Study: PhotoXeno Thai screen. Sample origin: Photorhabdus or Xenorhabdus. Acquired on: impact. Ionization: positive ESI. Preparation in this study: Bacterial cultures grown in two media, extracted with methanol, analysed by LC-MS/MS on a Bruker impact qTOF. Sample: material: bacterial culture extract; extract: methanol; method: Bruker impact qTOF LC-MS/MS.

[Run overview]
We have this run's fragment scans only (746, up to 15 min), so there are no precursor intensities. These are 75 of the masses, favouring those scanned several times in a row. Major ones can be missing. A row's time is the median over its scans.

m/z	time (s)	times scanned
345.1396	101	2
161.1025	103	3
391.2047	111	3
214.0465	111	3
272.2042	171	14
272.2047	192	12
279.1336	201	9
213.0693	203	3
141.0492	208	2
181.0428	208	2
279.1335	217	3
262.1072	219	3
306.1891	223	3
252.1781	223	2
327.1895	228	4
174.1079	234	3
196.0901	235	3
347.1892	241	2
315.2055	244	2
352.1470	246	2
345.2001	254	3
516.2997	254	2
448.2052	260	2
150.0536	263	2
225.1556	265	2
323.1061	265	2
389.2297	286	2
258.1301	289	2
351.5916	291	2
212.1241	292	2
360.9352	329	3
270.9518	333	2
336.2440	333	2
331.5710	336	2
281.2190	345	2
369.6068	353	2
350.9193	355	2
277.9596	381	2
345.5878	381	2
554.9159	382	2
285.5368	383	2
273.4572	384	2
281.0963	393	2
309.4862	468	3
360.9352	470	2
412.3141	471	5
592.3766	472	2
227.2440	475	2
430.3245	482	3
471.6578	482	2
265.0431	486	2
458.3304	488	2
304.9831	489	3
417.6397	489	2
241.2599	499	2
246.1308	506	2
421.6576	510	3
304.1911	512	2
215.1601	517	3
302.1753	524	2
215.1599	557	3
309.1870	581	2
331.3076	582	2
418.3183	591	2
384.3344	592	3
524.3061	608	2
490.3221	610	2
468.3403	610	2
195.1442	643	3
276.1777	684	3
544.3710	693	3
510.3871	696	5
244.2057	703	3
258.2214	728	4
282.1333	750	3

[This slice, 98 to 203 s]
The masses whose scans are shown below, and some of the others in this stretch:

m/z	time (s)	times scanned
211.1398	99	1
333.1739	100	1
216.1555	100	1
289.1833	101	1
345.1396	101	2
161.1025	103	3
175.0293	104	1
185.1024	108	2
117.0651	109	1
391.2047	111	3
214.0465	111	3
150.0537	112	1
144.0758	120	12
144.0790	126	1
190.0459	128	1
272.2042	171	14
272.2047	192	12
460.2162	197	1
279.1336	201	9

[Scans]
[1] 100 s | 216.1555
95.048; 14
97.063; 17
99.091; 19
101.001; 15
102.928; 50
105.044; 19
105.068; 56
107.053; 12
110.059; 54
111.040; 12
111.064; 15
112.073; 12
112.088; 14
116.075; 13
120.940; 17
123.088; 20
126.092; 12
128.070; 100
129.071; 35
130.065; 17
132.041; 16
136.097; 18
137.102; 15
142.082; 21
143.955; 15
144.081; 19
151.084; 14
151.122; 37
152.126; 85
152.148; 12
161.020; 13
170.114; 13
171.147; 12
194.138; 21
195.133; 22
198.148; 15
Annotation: Precursor loses C2H6O to 170.114. Formula: undetermined. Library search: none.

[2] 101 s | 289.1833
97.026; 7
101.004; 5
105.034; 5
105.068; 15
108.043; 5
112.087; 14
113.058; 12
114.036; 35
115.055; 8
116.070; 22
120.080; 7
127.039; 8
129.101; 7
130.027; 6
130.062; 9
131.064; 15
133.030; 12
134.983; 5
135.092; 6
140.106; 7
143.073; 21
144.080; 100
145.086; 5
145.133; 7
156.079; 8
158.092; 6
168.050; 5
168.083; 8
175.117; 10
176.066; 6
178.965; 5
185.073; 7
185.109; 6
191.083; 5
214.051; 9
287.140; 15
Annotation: Low-mass fragments fit 116.070 C5H10NO2+. Formula: undetermined. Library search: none.

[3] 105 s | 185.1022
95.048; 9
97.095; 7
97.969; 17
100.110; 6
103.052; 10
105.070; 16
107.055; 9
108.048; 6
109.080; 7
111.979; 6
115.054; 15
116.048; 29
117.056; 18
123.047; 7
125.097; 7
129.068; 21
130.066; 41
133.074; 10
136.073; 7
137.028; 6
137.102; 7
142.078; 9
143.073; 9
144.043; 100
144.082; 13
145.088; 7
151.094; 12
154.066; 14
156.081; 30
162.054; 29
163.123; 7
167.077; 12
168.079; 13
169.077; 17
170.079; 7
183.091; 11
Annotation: Low-mass fragments fit 125.097 C8H13O+. Formula: undetermined. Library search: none.

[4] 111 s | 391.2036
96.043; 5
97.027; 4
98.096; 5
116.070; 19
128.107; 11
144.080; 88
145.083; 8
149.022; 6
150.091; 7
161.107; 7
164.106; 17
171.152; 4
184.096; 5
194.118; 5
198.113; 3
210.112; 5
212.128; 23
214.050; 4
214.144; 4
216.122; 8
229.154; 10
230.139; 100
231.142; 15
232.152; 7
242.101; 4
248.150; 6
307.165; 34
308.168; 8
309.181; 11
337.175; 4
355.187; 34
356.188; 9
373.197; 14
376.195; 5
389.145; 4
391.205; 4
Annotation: C17H31N2O8+; most likely C17H30N2O8 as [M+H]+. No structure assigned. Likely class: Carboxylic acids and derivatives.
Peak assignments: 391.205 = C17H31N2O8+ precursor; 373.197 = C17H29N2O7+ (loss of H2O); 355.187 = C17H27N2O6+ (loss of 2 H2O); 309.181 = C16H25N2O4+; 307.165 = C16H23N2O4+; 248.150 = C11H22NO5+ (loss of C6H9NO3); 232.152 = C11H22NO4+ (loss of C6H9NO4); 230.139 = C11H20NO4+ (loss of C6H11NO4); 229.154 = C11H21N2O3+ (loss of C6H10O5); 216.122 = C10H18NO4+ (loss of C7H13NO4); 214.144 = C11H20NO3+ (loss of C6H11NO5); 212.128 = C11H18NO3+ (loss of C6H13NO5); 210.112 = C11H16NO3+ (loss of C6H15NO5); 194.118 = C11H16NO2+ (loss of C6H15NO6); 184.096 = C9H14NO3+; 164.106 = C10H14NO+; 161.107 = C10H13N2+; 150.091 = C9H12NO+; 149.022 = C8H5O3+; 128.107 = C7H14NO+; 116.070 = C5H10NO2+; 98.096 = C6H12N+; 97.027 = C5H5O2+; 96.043 = C5H6NO+

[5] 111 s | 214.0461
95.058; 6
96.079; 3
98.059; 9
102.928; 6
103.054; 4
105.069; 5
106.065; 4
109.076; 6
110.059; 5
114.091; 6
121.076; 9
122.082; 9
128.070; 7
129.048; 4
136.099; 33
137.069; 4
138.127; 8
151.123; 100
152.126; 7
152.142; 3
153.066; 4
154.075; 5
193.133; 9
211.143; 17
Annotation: Tentative composition C10H9NNaO3+. Another ion of the same compound would help confirm this. Some main peaks are unassigned, so the spectrum may be mixed.

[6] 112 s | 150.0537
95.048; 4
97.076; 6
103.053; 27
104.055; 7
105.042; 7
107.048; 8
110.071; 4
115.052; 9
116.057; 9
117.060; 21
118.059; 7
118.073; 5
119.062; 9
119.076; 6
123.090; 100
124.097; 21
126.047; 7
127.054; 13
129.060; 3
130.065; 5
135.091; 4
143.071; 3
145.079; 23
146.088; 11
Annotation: Tentative composition C8H8NO2+. Some main peaks are unassigned, so the spectrum may be mixed.

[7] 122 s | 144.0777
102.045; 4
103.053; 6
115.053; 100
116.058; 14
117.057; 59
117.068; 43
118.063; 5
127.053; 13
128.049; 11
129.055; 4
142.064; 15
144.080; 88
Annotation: Ion formula C10H10N+; adduct and structure open.
Peak assignments: 128.049 = C9H6N+ (loss of CH4); 127.053 = C10H7+ (loss of NH3); 117.068 = C9H9+ (loss of HCN); 115.053 = C9H7+ (loss of CH3N); 103.053 = C8H7+ (loss of C2H3N)

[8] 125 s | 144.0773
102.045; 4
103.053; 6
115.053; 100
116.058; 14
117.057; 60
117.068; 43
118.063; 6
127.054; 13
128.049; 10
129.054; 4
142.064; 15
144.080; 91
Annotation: Ion formula C10H10N+; adduct and structure open.
Peak assignments: 128.049 = C9H6N+ (loss of CH4); 127.054 = C10H7+ (loss of NH3); 117.068 = C9H9+ (loss of HCN); 115.053 = C9H7+ (loss of CH3N); 103.053 = C8H7+ (loss of C2H3N)

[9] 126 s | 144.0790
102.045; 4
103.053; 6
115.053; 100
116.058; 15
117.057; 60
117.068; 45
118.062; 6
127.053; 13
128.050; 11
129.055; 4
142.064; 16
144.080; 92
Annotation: Ion formula C10H10N+; adduct and structure open. Likely class: Indoles and derivatives.
Peak assignments: 128.050 = C9H6N+ (loss of CH4); 127.053 = C10H7+ (loss of NH3); 117.068 = C9H9+ (loss of HCN); 115.053 = C9H7+ (loss of CH3N); 103.053 = C8H7+ (loss of C2H3N)

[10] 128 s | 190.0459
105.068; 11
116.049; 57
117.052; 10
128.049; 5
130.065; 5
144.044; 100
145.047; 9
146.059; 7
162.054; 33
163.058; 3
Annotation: Likely Kynurenic acid, O=C(O)c1cc(=O)c2ccccc2[nH]1 (C10H7NO3, [M+H]+). Likely class: Quinolines and derivatives.
Peak assignments: 162.054 = C9H8NO2+ (loss of CO); 146.059 = C9H8NO+ (loss of CO2); 144.044 = C9H6NO+ (loss of CH2O2); 128.049 = C9H6N+ (loss of CH2O3); 116.049 = C8H6N+ (loss of C2H2O3)
Ranked candidates for C10H7NO3 [M+H]+: 88% Kynurenic acid, O=C(O)c1cc(=O)c2ccccc2[nH]1; 12% other

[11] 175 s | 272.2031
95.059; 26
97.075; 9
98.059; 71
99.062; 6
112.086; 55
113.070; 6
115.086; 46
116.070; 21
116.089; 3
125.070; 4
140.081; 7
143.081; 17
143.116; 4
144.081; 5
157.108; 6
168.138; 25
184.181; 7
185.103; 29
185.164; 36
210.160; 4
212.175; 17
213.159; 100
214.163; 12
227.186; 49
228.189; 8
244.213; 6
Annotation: Tentative composition C12H26N5O2+.
Peak assignments: 244.213 = C11H26N5O+ (loss of CO); 227.186 = C11H23N4O+ (loss of CH3NO); 213.159 = C11H21N2O2+ (loss of CH5N3); 212.175 = C11H22N3O+ (loss of CH4N2O); 185.164 = C10H21N2O+ (loss of C2H5N3O); 185.103 = C7H13N4O2+ (loss of C5H13N); 184.181 = C10H22N3+ (loss of C2H4N2O2); 168.138 = C10H18NO+ (loss of C2H8N4O); 157.108 = C6H13N4O+ (loss of C6H13NO); 143.081 = C6H11N2O2+ (loss of C6H15N3); 140.081 = C6H10N3O+ (loss of C6H16N2O); 116.070 = C5H10NO2+ (loss of C7H16N4); 115.086 = C5H11N2O+ (loss of C7H15N3O); 113.070 = C5H9N2O+ (loss of C7H17N3O); 112.086 = C5H10N3+ (loss of C7H16N2O2); 98.059 = C5H8NO+ (loss of C7H18N4O); 97.075 = C5H9N2+ (loss of C7H17N3O2); 95.059 = C5H7N2+ (loss of C7H19N3O2)

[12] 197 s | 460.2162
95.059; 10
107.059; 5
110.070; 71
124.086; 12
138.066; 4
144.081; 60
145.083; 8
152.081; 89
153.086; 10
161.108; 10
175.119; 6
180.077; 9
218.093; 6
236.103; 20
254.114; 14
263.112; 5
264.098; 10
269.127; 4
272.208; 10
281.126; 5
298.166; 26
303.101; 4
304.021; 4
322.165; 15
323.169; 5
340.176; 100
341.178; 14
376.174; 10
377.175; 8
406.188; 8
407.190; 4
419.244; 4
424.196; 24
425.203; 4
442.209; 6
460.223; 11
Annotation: C22H30N5O6+; most likely C22H29N5O6 as [M+H]+. No structure assigned. Likely class: Carboxylic acids and derivatives.
Peak assignments: 442.209 = C22H28N5O5+ (loss of H2O); 424.196 = C22H26N5O4+ (loss of 2 H2O); 407.190 = C19H27N4O6+ (loss of C3H3N); 406.188 = C22H24N5O3+ (loss of 3 H2O); 377.175 = C18H25N4O5+ (loss of C4H5NO); 298.166 = C16H20N5O+ (loss of C6H10O5); 263.112 = C12H15N4O3+ (loss of C10H15NO3); 161.108 = C10H13N2+; 152.081 = C7H10N3O+; 138.066 = C6H8N3O+; 124.086 = C6H10N3+; 110.070 = C5H8N3+; 107.059 = C6H7N2+; 95.059 = C5H7N2+

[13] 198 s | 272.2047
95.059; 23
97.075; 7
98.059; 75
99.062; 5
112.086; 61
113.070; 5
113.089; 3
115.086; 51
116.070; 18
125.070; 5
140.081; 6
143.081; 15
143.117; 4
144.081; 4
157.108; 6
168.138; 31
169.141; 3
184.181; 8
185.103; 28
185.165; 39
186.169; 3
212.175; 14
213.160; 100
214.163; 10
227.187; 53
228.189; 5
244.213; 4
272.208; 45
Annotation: Tentative composition C12H26N5O2+.
Peak assignments: 272.208 = C12H26N5O2+ precursor; 227.187 = C11H23N4O+ (loss of CH3NO); 213.160 = C11H21N2O2+ (loss of CH5N3); 212.175 = C11H22N3O+ (loss of CH4N2O); 185.165 = C10H21N2O+ (loss of C2H5N3O); 185.103 = C7H13N4O2+ (loss of C5H13N); 184.181 = C10H22N3+ (loss of C2H4N2O2); 168.138 = C10H18NO+ (loss of C2H8N4O); 157.108 = C6H13N4O+ (loss of C6H13NO); 143.081 = C6H11N2O2+ (loss of C6H15N3); 140.081 = C6H10N3O+ (loss of C6H16N2O); 125.070 = C6H9N2O+ (loss of C6H17N3O); 116.070 = C5H10NO2+ (loss of C7H16N4); 115.086 = C5H11N2O+ (loss of C7H15N3O); 113.070 = C5H9N2O+ (loss of C7H17N3O); 112.086 = C5H10N3+ (loss of C7H16N2O2); 98.059 = C5H8NO+ (loss of C7H18N4O); 97.075 = C5H9N2+ (loss of C7H17N3O2); 95.059 = C5H7N2+ (loss of C7H19N3O2)

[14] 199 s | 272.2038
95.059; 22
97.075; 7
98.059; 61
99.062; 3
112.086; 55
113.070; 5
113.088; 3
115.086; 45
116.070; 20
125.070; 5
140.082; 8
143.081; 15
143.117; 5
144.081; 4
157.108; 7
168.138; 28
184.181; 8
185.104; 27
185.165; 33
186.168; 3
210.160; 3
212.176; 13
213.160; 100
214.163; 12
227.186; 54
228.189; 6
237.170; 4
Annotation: Tentative composition C12H26N5O2+.
Peak assignments: 237.170 = C12H21N4O+ (loss of H2O + NH3); 227.186 = C11H23N4O+ (loss of CH3NO); 213.160 = C11H21N2O2+ (loss of CH5N3); 212.176 = C11H22N3O+ (loss of CH4N2O); 185.165 = C10H21N2O+ (loss of C2H5N3O); 185.104 = C7H13N4O2+ (loss of C5H13N); 184.181 = C10H22N3+ (loss of C2H4N2O2); 168.138 = C10H18NO+ (loss of C2H8N4O); 157.108 = C6H13N4O+ (loss of C6H13NO); 143.117 = C7H15N2O+ (loss of C5H11N3O); 143.081 = C6H11N2O2+ (loss of C6H15N3); 140.082 = C6H10N3O+ (loss of C6H16N2O); 125.070 = C6H9N2O+ (loss of C6H17N3O); 116.070 = C5H10NO2+ (loss of C7H16N4); 115.086 = C5H11N2O+ (loss of C7H15N3O); 113.070 = C5H9N2O+ (loss of C7H17N3O); 112.086 = C5H10N3+ (loss of C7H16N2O2); 98.059 = C5H8NO+ (loss of C7H18N4O); 97.075 = C5H9N2+ (loss of C7H17N3O2); 95.059 = C5H7N2+ (loss of C7H19N3O2)

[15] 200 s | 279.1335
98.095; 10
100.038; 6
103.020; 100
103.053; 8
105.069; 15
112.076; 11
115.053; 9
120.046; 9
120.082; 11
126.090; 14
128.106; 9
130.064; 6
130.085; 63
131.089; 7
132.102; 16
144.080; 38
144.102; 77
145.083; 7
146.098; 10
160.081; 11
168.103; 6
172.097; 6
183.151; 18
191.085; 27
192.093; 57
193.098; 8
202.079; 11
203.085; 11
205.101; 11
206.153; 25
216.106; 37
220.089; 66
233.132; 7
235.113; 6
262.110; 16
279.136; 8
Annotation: Low-mass fragments fit 98.095 C6H12N+. Ranked ion formulas (unconfirmed): C11H23N2O4S+, score 0.34. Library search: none.

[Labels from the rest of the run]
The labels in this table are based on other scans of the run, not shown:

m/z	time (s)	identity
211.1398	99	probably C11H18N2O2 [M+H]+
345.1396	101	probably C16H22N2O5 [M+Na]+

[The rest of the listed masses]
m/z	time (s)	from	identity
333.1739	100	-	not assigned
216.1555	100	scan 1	not assigned
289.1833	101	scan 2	not assigned
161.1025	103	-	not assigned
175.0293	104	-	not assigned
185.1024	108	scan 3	not assigned
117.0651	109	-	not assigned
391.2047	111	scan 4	probably C17H30N2O8 [M+H]+
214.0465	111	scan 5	tentatively C10H9NNaO3+ (the spectrum may be mixed)
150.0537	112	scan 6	tentatively C8H8NO2+ (the spectrum may be mixed)
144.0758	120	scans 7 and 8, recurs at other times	C10H10N+ (perhaps background, or a peak's tail)
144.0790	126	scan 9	C10H10N+
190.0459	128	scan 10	likely Kynurenic acid, C10H7NO3 [M+H]+
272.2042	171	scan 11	tentatively C12H26N5O2+
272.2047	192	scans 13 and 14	tentatively C12H26N5O2+
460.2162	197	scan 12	probably C22H29N5O6 [M+H]+
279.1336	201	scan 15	not assigned